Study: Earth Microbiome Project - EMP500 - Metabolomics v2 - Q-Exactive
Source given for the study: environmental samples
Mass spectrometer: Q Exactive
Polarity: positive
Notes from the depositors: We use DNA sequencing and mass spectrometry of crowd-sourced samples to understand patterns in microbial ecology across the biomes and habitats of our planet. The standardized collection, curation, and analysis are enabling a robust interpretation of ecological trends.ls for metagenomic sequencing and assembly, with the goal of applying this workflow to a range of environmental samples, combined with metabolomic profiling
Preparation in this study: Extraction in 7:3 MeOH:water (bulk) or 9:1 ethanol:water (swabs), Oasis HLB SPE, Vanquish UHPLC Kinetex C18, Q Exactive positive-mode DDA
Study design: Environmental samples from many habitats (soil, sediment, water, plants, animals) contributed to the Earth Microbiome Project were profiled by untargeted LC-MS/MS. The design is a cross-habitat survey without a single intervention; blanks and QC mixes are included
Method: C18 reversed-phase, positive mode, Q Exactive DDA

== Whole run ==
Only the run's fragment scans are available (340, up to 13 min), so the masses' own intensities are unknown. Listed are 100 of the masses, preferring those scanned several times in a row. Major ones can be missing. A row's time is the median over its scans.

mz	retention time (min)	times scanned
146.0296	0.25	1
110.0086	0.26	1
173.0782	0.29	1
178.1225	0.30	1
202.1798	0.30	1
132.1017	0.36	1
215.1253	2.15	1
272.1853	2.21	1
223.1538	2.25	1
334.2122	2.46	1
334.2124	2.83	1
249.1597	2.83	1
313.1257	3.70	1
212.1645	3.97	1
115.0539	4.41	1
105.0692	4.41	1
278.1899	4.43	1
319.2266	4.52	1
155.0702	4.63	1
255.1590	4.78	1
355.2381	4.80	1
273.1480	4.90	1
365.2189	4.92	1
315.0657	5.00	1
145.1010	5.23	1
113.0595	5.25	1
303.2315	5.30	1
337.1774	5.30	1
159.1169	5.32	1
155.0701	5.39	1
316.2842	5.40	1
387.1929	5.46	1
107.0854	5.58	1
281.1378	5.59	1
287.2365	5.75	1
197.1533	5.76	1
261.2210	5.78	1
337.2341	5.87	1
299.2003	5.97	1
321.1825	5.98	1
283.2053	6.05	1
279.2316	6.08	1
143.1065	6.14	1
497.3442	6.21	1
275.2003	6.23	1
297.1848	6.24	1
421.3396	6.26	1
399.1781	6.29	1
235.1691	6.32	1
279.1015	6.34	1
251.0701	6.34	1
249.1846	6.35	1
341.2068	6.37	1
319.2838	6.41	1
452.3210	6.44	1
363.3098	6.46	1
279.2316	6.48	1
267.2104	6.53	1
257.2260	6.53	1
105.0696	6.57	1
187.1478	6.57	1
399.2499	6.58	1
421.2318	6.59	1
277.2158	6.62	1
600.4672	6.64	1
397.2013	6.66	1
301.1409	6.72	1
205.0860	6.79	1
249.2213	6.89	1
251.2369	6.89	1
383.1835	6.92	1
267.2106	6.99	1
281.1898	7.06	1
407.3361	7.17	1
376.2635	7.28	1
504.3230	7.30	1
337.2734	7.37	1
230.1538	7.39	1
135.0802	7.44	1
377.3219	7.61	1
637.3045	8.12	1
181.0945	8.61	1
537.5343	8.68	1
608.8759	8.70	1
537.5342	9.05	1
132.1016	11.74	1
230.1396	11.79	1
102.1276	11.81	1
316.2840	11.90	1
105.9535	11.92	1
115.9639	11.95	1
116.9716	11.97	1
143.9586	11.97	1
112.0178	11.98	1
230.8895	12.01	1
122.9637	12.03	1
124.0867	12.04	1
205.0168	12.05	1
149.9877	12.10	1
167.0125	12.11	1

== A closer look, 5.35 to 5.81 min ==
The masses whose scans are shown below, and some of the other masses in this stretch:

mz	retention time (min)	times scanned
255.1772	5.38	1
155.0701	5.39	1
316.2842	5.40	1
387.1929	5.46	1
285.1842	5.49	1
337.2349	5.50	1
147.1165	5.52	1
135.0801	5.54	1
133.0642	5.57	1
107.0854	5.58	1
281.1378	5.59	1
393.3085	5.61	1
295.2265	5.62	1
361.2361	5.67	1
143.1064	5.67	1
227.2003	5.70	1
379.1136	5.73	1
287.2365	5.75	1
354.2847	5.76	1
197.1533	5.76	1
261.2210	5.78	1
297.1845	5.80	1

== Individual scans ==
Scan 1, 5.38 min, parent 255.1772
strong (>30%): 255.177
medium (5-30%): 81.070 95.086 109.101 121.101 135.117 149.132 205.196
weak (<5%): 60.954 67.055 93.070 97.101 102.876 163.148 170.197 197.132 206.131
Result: Tentative composition C15H27OS+. Confidence 0.76.
Peaks: 255.177 C15H27OS+ (precursor) | 205.196 C15H25+ (H2OS lost) | 163.148 C12H19+ (C3H8OS lost) | 149.132 C11H17+ | 135.117 C10H15+ | 121.101 C9H13+ | 109.101 C8H13+ | 97.101 C7H13+ | 95.086 C7H11+ | 93.070 C7H9+ | 81.070 C6H9+

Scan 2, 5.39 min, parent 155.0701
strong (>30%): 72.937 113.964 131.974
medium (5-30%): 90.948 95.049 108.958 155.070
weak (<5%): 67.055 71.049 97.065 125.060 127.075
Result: Ion formula C8H11O3+; adduct and structure open. Much of the strong signal is not assigned to this ion.

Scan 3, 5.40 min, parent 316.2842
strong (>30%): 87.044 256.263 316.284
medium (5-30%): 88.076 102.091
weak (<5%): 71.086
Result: [M+H]+ of C18H37NO3; a weak lead is 2-[dodecyl(2-hydroxyethyl)amino]ethyl acetate, CCCCCCCCCCCCN(CCO)CCOC(C)=O or something close to it. Confidence 0.51.
Peaks: 316.284 C18H38NO3+ (precursor) | 256.263 C16H34NO+ (C2H4O2 lost) | 102.091 C5H12NO+ | 88.076 C4H10NO+ | 87.044 C4H7O2+
Candidates for C18H37NO3 [M+H]+, with the chance of each: 2-[dodecyl(2-hydroxyethyl)amino]ethyl acetate, CCCCCCCCCCCCN(CCO)CCOC(C)=O, p=35% | none of these, p=65%

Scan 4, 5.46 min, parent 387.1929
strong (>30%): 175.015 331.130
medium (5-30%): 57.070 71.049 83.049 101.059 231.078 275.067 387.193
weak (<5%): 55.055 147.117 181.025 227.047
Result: Tentative composition C21H27N2O5+.

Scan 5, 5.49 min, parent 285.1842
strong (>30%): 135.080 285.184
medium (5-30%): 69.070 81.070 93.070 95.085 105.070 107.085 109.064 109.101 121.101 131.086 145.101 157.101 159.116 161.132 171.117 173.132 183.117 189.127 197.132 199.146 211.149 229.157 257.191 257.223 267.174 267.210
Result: Ion formula C19H25O2+; adduct and structure open. Confidence 1.00.
Peaks: 285.184 C19H25O2+ (precursor) | 267.174 C19H23O+ (H2O lost) | 211.149 C16H19+ (C3H6O2 lost) | 197.132 C15H17+ (C4H8O2 lost) | 189.127 C13H17O+ (C6H8O lost) | 183.117 C14H15+ | 173.132 C13H17+ | 171.117 C13H15+ | 161.132 C12H17+ | 159.116 C12H15+ | 157.101 C12H13+ | 145.101 C11H13+ | 135.080 C9H11O+ | 131.086 C10H11+ | 121.101 C9H13+ | 109.101 C8H13+ | 109.064 C7H9O+ | 107.085 C8H11+ | 105.070 C8H9+ | 95.085 C7H11+ | 93.070 C7H9+ | 81.070 C6H9+ | 69.070 C5H9+
Candidates for C19H26O3 [M+H-H2O]+, with the chance of each: formestane, CC12CCC3C(CCC4=C(O)C(=O)CCC43C)C1CCC2=O, p=15% | none of these, p=85%

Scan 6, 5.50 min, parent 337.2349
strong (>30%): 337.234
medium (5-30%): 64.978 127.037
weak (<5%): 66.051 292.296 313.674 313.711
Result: Tentative composition C18H34NaO4+. A better scan would help confirm this.

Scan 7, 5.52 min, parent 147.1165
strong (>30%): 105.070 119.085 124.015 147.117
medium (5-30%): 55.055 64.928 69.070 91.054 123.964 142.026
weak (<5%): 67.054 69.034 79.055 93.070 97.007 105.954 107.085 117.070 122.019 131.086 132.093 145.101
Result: Ion formula C11H15+; adduct and structure open. Confidence 1.00.
Peaks: 147.117 C11H15+ (precursor) | 119.085 C9H11+ (C2H4 lost) | 105.070 C8H9+ (C3H6 lost) | 91.054 C7H7+ (C4H8 lost) | 69.070 C5H9+ (C6H6 lost) | 55.055 C4H7+ (C7H8 lost)

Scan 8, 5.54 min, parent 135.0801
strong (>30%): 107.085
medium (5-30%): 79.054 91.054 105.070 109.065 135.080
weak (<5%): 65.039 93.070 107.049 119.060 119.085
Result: Ion formula C9H11O+; adduct and structure open. Confidence 1.00.
Peaks: 135.080 C9H11O+ (precursor) | 109.065 C7H9O+ (C2H2 lost) | 107.085 C8H11+ (CO lost) | 105.070 C8H9+ (CH2O lost) | 91.054 C7H7+ (C2H4O lost) | 79.054 C6H7+ (C3H4O lost)

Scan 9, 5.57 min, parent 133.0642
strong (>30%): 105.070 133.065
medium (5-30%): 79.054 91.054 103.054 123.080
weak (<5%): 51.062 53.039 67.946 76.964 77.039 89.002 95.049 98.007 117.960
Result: Ion formula C9H9O+; adduct and structure open. Confidence 1.00.
Peaks: 133.065 C9H9O+ (precursor) | 105.070 C8H9+ (CO lost) | 103.054 C8H7+ (CH2O lost) | 95.049 C6H7O+ (C3H2 lost) | 91.054 C7H7+ (C2H2O lost) | 79.054 C6H7+ (C3H2O lost)

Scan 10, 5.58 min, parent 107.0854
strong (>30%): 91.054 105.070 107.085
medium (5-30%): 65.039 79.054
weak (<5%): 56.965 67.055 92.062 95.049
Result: Ion formula C8H11+; adduct and structure open. Confidence 1.00.
Peaks: 107.085 C8H11+ (precursor) | 91.054 C7H7+ (CH4 lost) | 79.054 C6H7+ (C2H4 lost) | 65.039 C5H5+ (C3H6 lost)

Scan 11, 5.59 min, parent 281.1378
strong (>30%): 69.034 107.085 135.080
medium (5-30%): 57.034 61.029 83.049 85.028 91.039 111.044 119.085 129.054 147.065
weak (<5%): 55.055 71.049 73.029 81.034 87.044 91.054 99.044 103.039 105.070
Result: Ion formula C15H21O5+; adduct and structure open. Confidence 1.00.
Peaks: 147.065 C6H11O4+ | 135.080 C9H11O+ | 129.054 C6H9O3+ | 119.085 C9H11+ | 111.044 C6H7O2+ | 107.085 C8H11+ | 99.044 C5H7O2+ | 91.039 C3H7O3+ | 85.028 C4H5O2+ | 83.049 C5H7O+ | 81.034 C5H5O+ | 69.034 C4H5O+ | 61.029 C2H5O2+ | 57.034 C3H5O+ | 55.055 C4H7+
Candidates for C15H22O6 [M+H-H2O]+, with the chance of each: Cc1ccc(C2OC(CO)C(O)C(C(O)CO)O2)cc1C, p=27% | Cc1ccc(C2OCC(O)C(C(O)C(O)CO)O2)cc1C, p=9% | Cc1ccc(C2OCC(O)C(C(O)C(O)CO)O2)c(C)c1, p=7% | none of these, p=57%

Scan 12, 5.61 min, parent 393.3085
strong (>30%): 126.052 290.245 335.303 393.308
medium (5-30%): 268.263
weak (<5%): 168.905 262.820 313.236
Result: [M+Na]+ of C21H42N2O3; probably Myristamidopropyl betaine, CCCCCCCCCCCCCC(=O)NCCC[N+](C)(C)CC(=O)[O-] or a near isomer. Confidence 0.74. Likely class: Carboxylic acids and derivatives.
Peaks: 393.308 C21H42N2NaO3+ (precursor) | 335.303 C19H40N2NaO+ (C2H2O2 lost) | 290.245 C17H33NNaO+ | 268.263 C17H34NO+ | 126.052 C4H9NNaO2+

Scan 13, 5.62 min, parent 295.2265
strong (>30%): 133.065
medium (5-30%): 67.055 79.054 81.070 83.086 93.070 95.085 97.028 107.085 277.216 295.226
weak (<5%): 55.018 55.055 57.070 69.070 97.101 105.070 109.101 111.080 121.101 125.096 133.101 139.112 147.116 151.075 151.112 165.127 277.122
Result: Ion formula C18H31O3+; adduct and structure open. Confidence 1.00.
Peaks: 295.226 C18H31O3+ (precursor) | 277.216 C18H29O2+ (H2O lost) | 133.065 C9H9O+ | 107.085 C8H11+ | 105.070 C8H9+ | 97.028 C5H5O2+ | 95.085 C7H11+ | 93.070 C7H9+ | 83.086 C6H11+ | 81.070 C6H9+ | 79.054 C6H7+ | 69.070 C5H9+ | 67.055 C5H7+ | 55.055 C4H7+

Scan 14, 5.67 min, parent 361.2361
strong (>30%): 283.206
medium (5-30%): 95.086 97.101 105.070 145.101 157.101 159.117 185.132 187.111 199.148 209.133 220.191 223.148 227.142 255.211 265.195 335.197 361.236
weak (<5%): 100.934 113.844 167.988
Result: Tentative composition C22H33O4+. Confidence 0.65.
Peaks: 361.236 C22H33O4+ (precursor) | 283.206 C20H27O+ (C2H6O3 lost) | 265.195 C20H25+ | 255.211 C19H27+ | 199.148 C15H19+ | 187.111 C13H15O+ | 185.132 C14H17+ | 159.117 C12H15+ | 157.101 C12H13+ | 145.101 C11H13+ | 105.070 C8H9+ | 97.101 C7H13+ | 95.086 C7H11+

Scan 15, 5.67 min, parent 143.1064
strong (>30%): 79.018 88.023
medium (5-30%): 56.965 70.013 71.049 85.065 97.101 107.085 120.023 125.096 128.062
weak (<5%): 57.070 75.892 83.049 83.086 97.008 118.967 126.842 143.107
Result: C8H15O2+; most likely C8H14O2 as [M+H]+. No structure assigned. Much of the strong signal is not assigned to this ion.

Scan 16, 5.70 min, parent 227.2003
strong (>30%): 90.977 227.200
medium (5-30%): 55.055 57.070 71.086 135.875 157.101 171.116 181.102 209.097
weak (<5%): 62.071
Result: Ion formula C14H27O2+; adduct and structure open. A better scan would help confirm this.

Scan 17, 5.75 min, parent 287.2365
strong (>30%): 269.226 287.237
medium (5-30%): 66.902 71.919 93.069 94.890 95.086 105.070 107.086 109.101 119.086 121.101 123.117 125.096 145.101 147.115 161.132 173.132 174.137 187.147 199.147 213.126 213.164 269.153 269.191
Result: Ion formula C20H31O+; adduct and structure open. Confidence 1.00.
Peaks: 287.237 C20H31O+ (precursor) | 269.226 C20H29+ (H2O lost) | 213.164 C16H21+ (C4H10O lost) | 199.147 C15H19+ (C5H12O lost) | 187.147 C14H19+ | 173.132 C13H17+ | 161.132 C12H17+ | 145.101 C11H13+ | 125.096 C8H13O+ | 123.117 C9H15+ | 121.101 C9H13+ | 119.086 C9H11+ | 109.101 C8H13+ | 107.086 C8H11+ | 105.070 C8H9+ | 95.086 C7H11+ | 93.069 C7H9+

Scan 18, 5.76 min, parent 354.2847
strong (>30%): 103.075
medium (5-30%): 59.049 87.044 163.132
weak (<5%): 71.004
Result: C17H40NO6+; most likely C17H36O6 as [M+NH4]+. No structure assigned. Confidence 0.93.
Peaks: 163.132 C8H19O3+ | 103.075 C5H11O2+ | 87.044 C4H7O2+ | 59.049 C3H7O+
Candidates for C17H36O6 [M+NH4]+, with the chance of each: CCCCOCCOCCOCOCCOCCOCCCC, p=42% | none of these, p=58%

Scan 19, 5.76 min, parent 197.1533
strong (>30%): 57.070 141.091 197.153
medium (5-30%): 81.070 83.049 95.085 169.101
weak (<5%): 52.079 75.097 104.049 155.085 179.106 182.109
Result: C12H21O2+; most likely C12H20O2 as [M+H]+. No structure assigned. Confidence 0.94.
Peaks: 197.153 C12H21O2+ (precursor) | 141.091 C8H13O2+ (C4H8 lost) | 95.085 C7H11+ | 83.049 C5H7O+ | 81.070 C6H9+ | 57.070 C4H9+
Candidates for C12H20O2 [M+H]+, with the chance of each: 2-tert-butyl-5,5-dimethylcyclohexane-1,3-dione, CC1(C)CC(=O)C(C(C)(C)C)C(=O)C1, p=44% | 5,5-dimethyl-3-(2-methylpropoxy)cyclohex-2-en-1-one, CC(C)COC1=CC(=O)CC(C)(C)C1, p=6% | none of these, p=50%

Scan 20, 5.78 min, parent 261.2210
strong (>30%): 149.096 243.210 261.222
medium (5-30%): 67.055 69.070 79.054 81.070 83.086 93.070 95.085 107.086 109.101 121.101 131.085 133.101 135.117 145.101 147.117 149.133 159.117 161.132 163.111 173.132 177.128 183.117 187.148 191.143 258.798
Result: Ion formula C18H29O+; adduct and structure open. Confidence 1.00.
Peaks: 261.222 C18H29O+ (precursor) | 243.210 C18H27+ (H2O lost) | 191.143 C13H19O+ (C5H10 lost) | 187.148 C14H19+ (C4H10O lost) | 177.128 C12H17O+ (C6H12 lost) | 173.132 C13H17+ (C5H12O lost) | 163.111 C11H15O+ (C7H14 lost) | 161.132 C12H17+ | 159.117 C12H15+ | 149.133 C11H17+ | 149.096 C10H13O+ | 147.117 C11H15+ | 145.101 C11H13+ | 135.117 C10H15+ | 133.101 C10H13+ | 131.085 C10H11+ | 121.101 C9H13+ | 109.101 C8H13+ | 107.086 C8H11+ | 95.085 C7H11+ | 93.070 C7H9+ | 83.086 C6H11+ | 81.070 C6H9+ | 79.054 C6H7+ | 69.070 C5H9+ | 67.055 C5H7+

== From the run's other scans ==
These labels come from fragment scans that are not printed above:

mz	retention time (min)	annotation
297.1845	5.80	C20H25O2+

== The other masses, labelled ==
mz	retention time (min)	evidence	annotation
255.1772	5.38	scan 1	tentatively C15H27OS+
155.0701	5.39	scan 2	probably C8H11O3+ (the spectrum may be mixed)
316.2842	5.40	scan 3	tentatively 2-[dodecyl(2-hydroxyethyl)amino]ethyl acetate or an isomer, C18H37NO3 [M+H]+, usually a lab contaminant
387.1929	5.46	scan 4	tentatively C21H27N2O5+
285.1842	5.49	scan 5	C19H25O2+
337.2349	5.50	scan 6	tentatively C18H34NaO4+
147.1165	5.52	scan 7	C11H15+
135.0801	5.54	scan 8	C9H11O+
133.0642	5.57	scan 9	C9H9O+
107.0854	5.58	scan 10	C8H11+
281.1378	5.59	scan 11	C15H21O5+
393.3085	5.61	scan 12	likely Myristamidopropyl betaine or an isomer, C21H42N2O3 [M+Na]+, usually a lab contaminant
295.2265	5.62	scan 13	C18H31O3+
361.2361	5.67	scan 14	tentatively C22H33O4+
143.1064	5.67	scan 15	probably C8H14O2 [M+H]+ (the spectrum may be mixed)
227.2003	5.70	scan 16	probably C14H27O2+
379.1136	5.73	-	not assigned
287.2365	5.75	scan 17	C20H31O+
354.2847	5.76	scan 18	probably C17H36O6 [M+NH4]+
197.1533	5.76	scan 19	probably C12H20O2 [M+H]+
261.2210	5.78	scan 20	C18H29O+